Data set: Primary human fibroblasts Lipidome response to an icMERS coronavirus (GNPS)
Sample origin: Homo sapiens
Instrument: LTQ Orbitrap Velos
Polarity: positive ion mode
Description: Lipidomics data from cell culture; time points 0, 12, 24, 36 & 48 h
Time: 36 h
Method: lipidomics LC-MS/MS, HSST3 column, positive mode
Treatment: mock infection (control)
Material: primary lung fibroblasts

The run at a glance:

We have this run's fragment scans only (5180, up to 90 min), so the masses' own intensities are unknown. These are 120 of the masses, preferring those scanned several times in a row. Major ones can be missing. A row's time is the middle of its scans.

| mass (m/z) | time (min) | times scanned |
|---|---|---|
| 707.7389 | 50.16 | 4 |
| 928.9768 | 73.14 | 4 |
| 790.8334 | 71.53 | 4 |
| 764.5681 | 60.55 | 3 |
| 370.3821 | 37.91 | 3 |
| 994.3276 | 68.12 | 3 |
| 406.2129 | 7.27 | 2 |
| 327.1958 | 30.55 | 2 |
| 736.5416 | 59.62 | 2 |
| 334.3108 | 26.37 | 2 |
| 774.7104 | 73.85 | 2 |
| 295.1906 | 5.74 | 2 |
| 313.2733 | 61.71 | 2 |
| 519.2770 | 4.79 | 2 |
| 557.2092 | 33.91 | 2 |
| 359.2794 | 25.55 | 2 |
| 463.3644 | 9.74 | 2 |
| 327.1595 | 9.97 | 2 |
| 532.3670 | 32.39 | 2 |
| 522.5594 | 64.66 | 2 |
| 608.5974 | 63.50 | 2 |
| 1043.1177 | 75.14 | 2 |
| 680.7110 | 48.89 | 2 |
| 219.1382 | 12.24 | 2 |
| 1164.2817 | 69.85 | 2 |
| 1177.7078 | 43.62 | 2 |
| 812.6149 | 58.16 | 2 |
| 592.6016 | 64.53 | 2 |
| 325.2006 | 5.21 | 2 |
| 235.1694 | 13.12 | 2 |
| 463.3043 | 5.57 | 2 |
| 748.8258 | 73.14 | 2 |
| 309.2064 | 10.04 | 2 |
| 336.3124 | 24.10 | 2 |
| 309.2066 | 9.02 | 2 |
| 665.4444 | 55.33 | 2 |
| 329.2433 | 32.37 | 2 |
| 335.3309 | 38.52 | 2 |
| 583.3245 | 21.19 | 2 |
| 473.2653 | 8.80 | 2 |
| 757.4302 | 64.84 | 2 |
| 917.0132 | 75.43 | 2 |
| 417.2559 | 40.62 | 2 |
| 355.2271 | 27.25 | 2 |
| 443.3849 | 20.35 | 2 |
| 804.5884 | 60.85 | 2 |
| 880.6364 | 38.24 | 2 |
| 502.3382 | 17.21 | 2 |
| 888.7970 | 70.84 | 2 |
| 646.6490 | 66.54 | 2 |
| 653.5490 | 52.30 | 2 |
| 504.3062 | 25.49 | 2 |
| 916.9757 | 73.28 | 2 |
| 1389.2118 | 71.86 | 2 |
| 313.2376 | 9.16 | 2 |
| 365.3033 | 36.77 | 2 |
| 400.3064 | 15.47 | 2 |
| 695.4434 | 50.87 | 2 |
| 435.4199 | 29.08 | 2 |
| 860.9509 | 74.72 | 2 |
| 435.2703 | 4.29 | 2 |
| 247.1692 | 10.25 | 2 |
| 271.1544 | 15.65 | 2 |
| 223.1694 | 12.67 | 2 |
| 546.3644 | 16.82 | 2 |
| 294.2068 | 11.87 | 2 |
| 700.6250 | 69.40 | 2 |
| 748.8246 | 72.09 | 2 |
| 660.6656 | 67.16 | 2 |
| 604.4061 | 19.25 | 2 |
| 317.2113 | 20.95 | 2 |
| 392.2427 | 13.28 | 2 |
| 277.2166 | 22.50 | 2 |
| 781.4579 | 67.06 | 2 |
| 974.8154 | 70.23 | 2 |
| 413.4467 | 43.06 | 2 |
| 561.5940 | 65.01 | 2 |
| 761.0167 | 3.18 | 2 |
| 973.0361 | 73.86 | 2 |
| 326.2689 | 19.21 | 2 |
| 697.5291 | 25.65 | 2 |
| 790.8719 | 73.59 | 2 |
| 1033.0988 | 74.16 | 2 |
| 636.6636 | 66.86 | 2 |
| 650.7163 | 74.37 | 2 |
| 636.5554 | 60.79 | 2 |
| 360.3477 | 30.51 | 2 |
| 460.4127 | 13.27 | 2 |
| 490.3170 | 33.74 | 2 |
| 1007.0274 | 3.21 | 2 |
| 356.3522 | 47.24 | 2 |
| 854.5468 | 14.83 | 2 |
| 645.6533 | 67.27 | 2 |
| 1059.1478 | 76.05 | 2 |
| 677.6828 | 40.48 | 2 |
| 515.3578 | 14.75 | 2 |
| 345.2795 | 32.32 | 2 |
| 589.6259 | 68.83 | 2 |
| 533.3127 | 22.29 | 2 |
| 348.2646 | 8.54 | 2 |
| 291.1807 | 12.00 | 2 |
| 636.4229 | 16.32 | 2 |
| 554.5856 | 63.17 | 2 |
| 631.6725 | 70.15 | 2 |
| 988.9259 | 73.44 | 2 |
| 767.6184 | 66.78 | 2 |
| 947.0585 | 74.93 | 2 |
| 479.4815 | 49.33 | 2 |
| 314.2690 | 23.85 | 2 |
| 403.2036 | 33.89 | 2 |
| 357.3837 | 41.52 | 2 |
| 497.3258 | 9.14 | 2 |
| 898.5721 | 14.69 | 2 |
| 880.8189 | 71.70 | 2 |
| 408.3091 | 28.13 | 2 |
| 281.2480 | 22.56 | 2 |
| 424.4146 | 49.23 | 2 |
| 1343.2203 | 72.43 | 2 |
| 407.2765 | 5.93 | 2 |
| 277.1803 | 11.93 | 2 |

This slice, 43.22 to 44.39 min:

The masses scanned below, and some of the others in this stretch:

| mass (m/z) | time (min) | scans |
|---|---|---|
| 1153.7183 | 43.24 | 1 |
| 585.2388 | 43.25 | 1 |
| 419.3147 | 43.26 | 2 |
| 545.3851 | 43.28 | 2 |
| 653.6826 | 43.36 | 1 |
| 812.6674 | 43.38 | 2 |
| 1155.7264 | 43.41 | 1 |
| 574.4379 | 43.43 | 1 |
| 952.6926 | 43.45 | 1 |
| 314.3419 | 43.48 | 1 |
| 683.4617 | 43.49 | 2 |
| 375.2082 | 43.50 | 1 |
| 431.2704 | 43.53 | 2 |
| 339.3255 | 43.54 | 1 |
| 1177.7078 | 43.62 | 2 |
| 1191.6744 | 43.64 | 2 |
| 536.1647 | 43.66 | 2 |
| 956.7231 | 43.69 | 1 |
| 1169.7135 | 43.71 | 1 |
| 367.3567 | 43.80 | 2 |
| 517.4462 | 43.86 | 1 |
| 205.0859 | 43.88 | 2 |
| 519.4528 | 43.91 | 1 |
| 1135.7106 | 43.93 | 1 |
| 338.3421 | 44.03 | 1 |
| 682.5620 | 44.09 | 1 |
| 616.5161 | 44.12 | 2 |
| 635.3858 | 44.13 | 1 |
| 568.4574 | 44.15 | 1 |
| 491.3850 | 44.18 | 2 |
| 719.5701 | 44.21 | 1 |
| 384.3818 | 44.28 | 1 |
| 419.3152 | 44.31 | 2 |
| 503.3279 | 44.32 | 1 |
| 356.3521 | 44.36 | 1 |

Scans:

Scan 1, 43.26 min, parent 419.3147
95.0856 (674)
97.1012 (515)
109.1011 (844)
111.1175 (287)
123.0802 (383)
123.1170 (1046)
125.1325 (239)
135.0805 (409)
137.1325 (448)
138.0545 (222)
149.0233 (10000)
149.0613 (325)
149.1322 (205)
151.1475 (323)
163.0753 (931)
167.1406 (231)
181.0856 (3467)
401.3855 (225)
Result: Likely formula C26H42O4 ([M+H]+, ion C26H43O4+). This scan alone may not settle the call. Estimated probability 0.80.
Peak assignments: 95.0856 = C7H11+; 97.1012 = C7H13+; 109.1011 = C8H13+; 123.1170 = C9H15+; 135.0805 = C9H11O+; 137.1325 = C10H17+; 149.0233 = C8H5O3+; 163.0753 = C10H11O2+; 181.0856 = C10H13O3+

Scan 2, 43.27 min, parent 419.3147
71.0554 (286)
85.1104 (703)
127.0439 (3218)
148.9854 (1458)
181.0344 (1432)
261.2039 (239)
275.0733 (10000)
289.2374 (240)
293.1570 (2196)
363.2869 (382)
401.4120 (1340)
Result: The ion is C26H43O4+. This scan alone may not settle the call. Some main peaks are unassigned, so the spectrum may be mixed.

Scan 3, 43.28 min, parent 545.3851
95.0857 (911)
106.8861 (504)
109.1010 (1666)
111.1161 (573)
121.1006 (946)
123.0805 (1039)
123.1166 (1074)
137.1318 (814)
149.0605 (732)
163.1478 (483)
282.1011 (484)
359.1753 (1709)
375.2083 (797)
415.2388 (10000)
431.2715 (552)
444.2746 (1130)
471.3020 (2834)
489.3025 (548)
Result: Small ions: 123.1166 C9H15+, 121.1006 C9H13+, 111.1161 C8H15+, 109.1010 C8H13+, 95.0857 C7H11+. No formula scored well. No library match.

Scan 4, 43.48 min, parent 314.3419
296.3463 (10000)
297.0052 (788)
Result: Ion formula probably C20H44NO+. This scan alone may not settle the call.

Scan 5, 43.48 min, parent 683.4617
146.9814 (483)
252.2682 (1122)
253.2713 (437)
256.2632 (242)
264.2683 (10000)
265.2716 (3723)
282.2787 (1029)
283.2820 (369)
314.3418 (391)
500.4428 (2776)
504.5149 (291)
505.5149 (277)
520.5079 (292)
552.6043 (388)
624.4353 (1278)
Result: Ion formula probably C40H63N2O7+. This ion alone may not settle the call. Estimated probability 0.83.
Peak assignments: 252.2682 = C17H34N+; 264.2683 = C18H34N+; 282.2787 = C18H36NO+; 624.4353 = C39H60O6+•

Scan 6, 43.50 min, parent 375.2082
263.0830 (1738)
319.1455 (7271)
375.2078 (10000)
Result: Losses from the precursor: C4H8 to 319.1455. Candidate ion formulas, none certain: C23H32ClO2+ 0.17; C24H27N2O2+ 0.16. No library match.

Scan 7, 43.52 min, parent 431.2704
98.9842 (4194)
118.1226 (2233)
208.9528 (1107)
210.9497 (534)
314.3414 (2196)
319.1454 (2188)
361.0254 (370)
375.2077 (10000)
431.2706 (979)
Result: Losses from the precursor: C4H8 to 375.2077. Small ions: 118.1226 C6H16NO+. No formula scored well. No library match.

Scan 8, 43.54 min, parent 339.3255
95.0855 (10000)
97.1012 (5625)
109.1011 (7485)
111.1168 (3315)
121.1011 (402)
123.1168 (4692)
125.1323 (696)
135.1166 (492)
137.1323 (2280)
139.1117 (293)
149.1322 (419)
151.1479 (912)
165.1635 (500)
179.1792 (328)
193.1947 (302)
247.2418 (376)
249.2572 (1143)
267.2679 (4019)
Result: Likely formula C22H42O2 ([M+H]+, ion C22H43O2+). Estimated probability 0.70.
Peak assignments: 95.0855 = C7H11+; 97.1012 = C7H13+; 109.1011 = C8H13+; 111.1168 = C8H15+; 121.1011 = C9H13+; 123.1168 = C9H15+; 125.1323 = C9H17+; 135.1166 = C10H15+; 137.1323 = C10H17+; 149.1322 = C11H17+; 151.1479 = C11H19+ (C11H24O2 lost); 165.1635 = C12H21+ (C10H22O2 lost); 249.2572 = C18H33+ (C4H10O2 lost); 267.2679 = C18H35O+ (C4H8O lost)

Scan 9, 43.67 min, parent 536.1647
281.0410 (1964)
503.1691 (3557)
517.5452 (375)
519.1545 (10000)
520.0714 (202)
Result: Reads as siloxane background ion. This scan alone may not settle the call. Estimated probability 0.93.

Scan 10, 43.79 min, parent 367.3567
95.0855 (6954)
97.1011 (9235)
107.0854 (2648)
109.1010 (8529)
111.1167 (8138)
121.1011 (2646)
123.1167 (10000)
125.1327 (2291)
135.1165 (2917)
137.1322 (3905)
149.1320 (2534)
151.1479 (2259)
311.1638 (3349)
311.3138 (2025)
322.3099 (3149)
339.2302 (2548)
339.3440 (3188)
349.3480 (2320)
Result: Likely formula C24H46O2 ([M+H]+, ion C24H47O2+). Estimated probability 0.85.
Peak assignments: 95.0855 = C7H11+; 97.1011 = C7H13+; 107.0854 = C8H11+; 109.1010 = C8H13+; 111.1167 = C8H15+; 121.1011 = C9H13+; 123.1167 = C9H15+; 125.1327 = C9H17+; 135.1165 = C10H15+; 137.1322 = C10H17+; 149.1320 = C11H17+; 151.1479 = C11H19+; 349.3480 = C24H45O+ (H2O lost)

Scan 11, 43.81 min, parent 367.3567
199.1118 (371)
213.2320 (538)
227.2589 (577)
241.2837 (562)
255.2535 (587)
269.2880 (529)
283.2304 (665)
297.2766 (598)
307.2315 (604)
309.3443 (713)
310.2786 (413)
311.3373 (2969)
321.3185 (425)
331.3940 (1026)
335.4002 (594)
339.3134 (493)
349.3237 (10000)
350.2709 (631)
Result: The ion is C24H47O2+. This scan alone may not settle the call. Some main peaks are unassigned, so the spectrum may be mixed.

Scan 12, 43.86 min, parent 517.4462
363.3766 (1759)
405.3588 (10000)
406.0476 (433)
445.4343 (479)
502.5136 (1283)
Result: Candidate ion formulas, none certain: C30H61O6+ 0.31. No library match.

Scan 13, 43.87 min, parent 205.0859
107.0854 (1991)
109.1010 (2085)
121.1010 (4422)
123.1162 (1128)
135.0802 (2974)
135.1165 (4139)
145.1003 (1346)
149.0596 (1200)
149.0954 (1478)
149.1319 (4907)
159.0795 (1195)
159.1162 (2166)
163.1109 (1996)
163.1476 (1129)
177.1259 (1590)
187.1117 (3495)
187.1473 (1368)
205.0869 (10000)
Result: The ion is C12H13O3+. This scan alone may not settle the call.

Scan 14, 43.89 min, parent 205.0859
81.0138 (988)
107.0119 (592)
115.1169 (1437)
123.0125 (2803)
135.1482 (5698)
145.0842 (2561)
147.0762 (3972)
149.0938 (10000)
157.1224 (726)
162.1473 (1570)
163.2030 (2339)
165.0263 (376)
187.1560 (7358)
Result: The ion is C12H13O3+. This scan alone may not settle the call. Some main peaks are unassigned, so the spectrum may be mixed.

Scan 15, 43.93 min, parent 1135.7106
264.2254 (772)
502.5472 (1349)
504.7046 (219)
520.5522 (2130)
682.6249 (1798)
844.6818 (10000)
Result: Likely formula C57H104N2O21 ([M+H-H2O]+, ion C57H103N2O20+). This scan alone may not settle the call. Estimated probability 0.73.
Chance of each structure for C57H104N2O21 [M+H-H2O]+: 21% GM3 d18:1/16:0, CCCCCCCCCCCCCC=CC(O)C(COC1OC(CO)C(OC2OC(CO)C(O)C(OC3(C(=O)O)CC(O)C(NC(C)=O)C(C(O)C(O)CO)O3)C2O)C(O)C1O)NC(=O)CCCCCCCCCCCCCCC; 79% something else

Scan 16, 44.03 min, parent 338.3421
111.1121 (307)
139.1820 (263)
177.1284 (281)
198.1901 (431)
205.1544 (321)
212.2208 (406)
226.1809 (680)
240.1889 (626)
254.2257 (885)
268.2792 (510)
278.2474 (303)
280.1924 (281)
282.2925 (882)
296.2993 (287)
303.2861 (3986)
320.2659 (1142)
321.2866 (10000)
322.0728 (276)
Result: Ion formula probably C22H44NO+. This scan alone may not settle the call.

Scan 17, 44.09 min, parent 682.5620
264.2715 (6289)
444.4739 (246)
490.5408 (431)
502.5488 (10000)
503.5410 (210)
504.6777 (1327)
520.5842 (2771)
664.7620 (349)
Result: Ion formula probably C40H76NO7+. Estimated probability 0.51.
Peak assignments: 520.5842 = C36H74N+ (C4H2O7 lost)

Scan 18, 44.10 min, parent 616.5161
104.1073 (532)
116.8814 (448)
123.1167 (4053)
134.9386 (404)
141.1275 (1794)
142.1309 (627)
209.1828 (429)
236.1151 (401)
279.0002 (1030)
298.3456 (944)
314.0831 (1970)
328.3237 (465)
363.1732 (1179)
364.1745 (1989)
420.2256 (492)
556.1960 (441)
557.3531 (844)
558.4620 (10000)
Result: Small ions: 123.1167 C9H15+, 104.1073 C5H14NO+. No formula scored well. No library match.

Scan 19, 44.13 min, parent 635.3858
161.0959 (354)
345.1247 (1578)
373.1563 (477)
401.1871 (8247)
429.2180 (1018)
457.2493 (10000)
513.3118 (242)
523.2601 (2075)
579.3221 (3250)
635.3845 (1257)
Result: Losses from the precursor: C4H8 to 579.3221. Candidate ion formulas, none certain: C39H56O5P+ 0.19. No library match.

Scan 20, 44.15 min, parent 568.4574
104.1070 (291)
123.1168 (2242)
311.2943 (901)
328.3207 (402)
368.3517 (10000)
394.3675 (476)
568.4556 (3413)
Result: Likely formula C33H61NO6 ([M+H]+, ion C33H62NO6+). Estimated probability 0.82.
Chance of each structure for C33H61NO6 [M+H]+: 21% CCCCCCCCCCCCCCCCCC(=O)OCCN1C(C)(C)CC(OC(=O)CCC(=O)O)CC1(C)C (in silico); 79% something else
Peak assignments: 123.1168 = C9H15+; 311.2943 = C20H39O2+; 328.3207 = C20H42NO2+; 368.3517 = C23H46NO2+; 394.3675 = C25H48NO2+ (C8H14O4 lost); 568.4556 = precursor

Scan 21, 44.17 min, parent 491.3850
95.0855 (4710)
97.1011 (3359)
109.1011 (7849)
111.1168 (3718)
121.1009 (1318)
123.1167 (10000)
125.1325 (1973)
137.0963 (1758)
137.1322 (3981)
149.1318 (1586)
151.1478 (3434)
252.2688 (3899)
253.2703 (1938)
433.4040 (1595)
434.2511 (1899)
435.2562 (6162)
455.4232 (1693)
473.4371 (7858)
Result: Small ions: 151.1478 C11H19+, 137.1322 C10H17+, 125.1325 C9H17+, 123.1167 C9H15+, 121.1009 C9H13+, 111.1168 C8H15+, 109.1011 C8H13+, 97.1011 C7H13+, 95.0855 C7H11+. No formula scored well. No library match.

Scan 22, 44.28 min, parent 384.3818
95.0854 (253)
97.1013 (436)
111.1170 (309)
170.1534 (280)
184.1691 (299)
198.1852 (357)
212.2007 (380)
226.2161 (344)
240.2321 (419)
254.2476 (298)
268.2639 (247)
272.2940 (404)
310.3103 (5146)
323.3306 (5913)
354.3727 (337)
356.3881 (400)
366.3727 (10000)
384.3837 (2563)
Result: Tentatively the lipid NAE 22:0 (C24H49NO2, [M+H]+). Estimated probability 0.51.
Peak assignments: 97.1013 = C7H13+; 240.2321 = C15H30NO+ (C9H20O lost); 272.2940 = C17H38NO+ (C7H12O lost); 310.3103 = C20H40NO+ (C4H10O lost); 323.3306 = C22H43O+ (C2H7NO lost); 366.3727 = C24H48NO+ (H2O lost); 384.3837 = precursor

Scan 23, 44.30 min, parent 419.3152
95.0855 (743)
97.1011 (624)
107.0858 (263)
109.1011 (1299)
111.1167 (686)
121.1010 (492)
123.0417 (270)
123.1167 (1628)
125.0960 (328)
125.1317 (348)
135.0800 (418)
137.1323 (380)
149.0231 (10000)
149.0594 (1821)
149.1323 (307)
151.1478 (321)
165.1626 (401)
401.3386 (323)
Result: Likely formula C26H42O4 ([M+H]+, ion C26H43O4+). Estimated probability 0.82. Class: Benzene and substituted derivatives. This scan alone may not settle the call.
Peak assignments: 95.0855 = C7H11+; 97.1011 = C7H13+; 109.1011 = C8H13+; 111.1167 = C8H15+; 121.1010 = C9H13+; 123.1167 = C9H15+; 135.0800 = C9H11O+; 149.0231 = C8H5O3+; 149.0594 = C9H9O2+; 165.1626 = C12H21+

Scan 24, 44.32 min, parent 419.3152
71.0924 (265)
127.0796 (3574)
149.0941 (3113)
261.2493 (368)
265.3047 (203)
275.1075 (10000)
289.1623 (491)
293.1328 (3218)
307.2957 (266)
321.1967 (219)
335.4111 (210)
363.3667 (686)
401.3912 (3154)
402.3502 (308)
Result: The ion is C26H43O4+. This scan alone may not settle the call. Some main peaks are unassigned, so the spectrum may be mixed.

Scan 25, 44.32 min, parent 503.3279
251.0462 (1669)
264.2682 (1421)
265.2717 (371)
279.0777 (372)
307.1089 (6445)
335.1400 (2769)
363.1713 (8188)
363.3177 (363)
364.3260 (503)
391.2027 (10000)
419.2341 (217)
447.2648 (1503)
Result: Tentatively bis(2,4-ditert-butylphenyl) ethyl phosphate, CCOP(=O)(Oc1ccc(C(C)(C)C)cc1C(C)(C)C)Oc1ccc(C(C)(C)C)cc1C(C)(C)C or a related isomer (C30H47O4P, [M+H]+). Estimated probability 0.51.
Chance of each structure for C30H47O4P [M+H]+: 38% bis(2,4-ditert-butylphenyl) ethyl phosphate, CCOP(=O)(Oc1ccc(C(C)(C)C)cc1C(C)(C)C)Oc1ccc(C(C)(C)C)cc1C(C)(C)C; 62% something else
Peak assignments: 251.0462 = C12H12O4P+; 307.1089 = C16H20O4P+ (C14H28 lost); 335.1400 = C18H24O4P+ (C12H24 lost); 363.1713 = C20H28O4P+ (C10H20 lost); 391.2027 = C22H32O4P+ (C8H16 lost); 447.2648 = C26H40O4P+ (C4H8 lost)

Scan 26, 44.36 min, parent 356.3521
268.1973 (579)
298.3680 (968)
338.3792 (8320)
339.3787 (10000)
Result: The ion is C22H46NO2+.

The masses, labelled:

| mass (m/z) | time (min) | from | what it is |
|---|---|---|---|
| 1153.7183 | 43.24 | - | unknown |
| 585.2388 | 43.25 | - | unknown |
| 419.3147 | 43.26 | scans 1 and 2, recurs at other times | probably C26H42O4 [M+H]+ (perhaps background, or a peak's tail) |
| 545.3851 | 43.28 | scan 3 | unknown |
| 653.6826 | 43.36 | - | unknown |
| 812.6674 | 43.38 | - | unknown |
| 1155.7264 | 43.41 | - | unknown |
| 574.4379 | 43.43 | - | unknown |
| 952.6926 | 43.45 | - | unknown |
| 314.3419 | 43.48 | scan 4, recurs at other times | tentatively C20H44NO+ (perhaps background, or a peak's tail) |
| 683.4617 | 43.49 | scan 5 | tentatively C40H63N2O7+ |
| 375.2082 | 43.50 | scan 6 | unknown |
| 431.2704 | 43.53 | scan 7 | unknown |
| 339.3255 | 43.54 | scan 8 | probably C22H42O2 [M+H]+ |
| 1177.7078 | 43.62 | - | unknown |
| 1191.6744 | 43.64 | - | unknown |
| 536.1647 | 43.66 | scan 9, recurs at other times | probably a siloxane background ion (perhaps background, or a peak's tail) |
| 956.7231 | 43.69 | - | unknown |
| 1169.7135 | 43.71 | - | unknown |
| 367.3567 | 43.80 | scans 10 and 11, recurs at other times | probably C24H46O2 [M+H]+ (perhaps background, or a peak's tail) |
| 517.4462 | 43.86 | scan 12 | unknown |
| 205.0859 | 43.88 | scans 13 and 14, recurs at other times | probably C12H13O3+ (perhaps background, or a peak's tail) |
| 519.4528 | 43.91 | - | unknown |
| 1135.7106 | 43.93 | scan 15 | probably C57H104N2O21 [M+H-H2O]+ |
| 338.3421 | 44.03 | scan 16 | tentatively C22H44NO+ |
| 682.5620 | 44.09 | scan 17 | tentatively C40H76NO7+ |
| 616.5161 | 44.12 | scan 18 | unknown |
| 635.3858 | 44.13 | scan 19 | unknown |
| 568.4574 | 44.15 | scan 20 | probably C33H61NO6 [M+H]+ |
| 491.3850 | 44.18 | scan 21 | unknown |
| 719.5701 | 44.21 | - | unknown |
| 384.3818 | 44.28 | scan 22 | tentatively NAE 22:0, C24H49NO2 [M+H]+ |
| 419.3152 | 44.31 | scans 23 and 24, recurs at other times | probably C26H42O4 [M+H]+ (perhaps background, or a peak's tail) |
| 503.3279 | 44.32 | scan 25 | tentatively bis(2,4-ditert-butylphenyl) ethyl phosphate or an isomer, C30H47O4P [M+H]+, usually a lab contaminant |
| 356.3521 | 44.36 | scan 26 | probably C22H46NO2+ |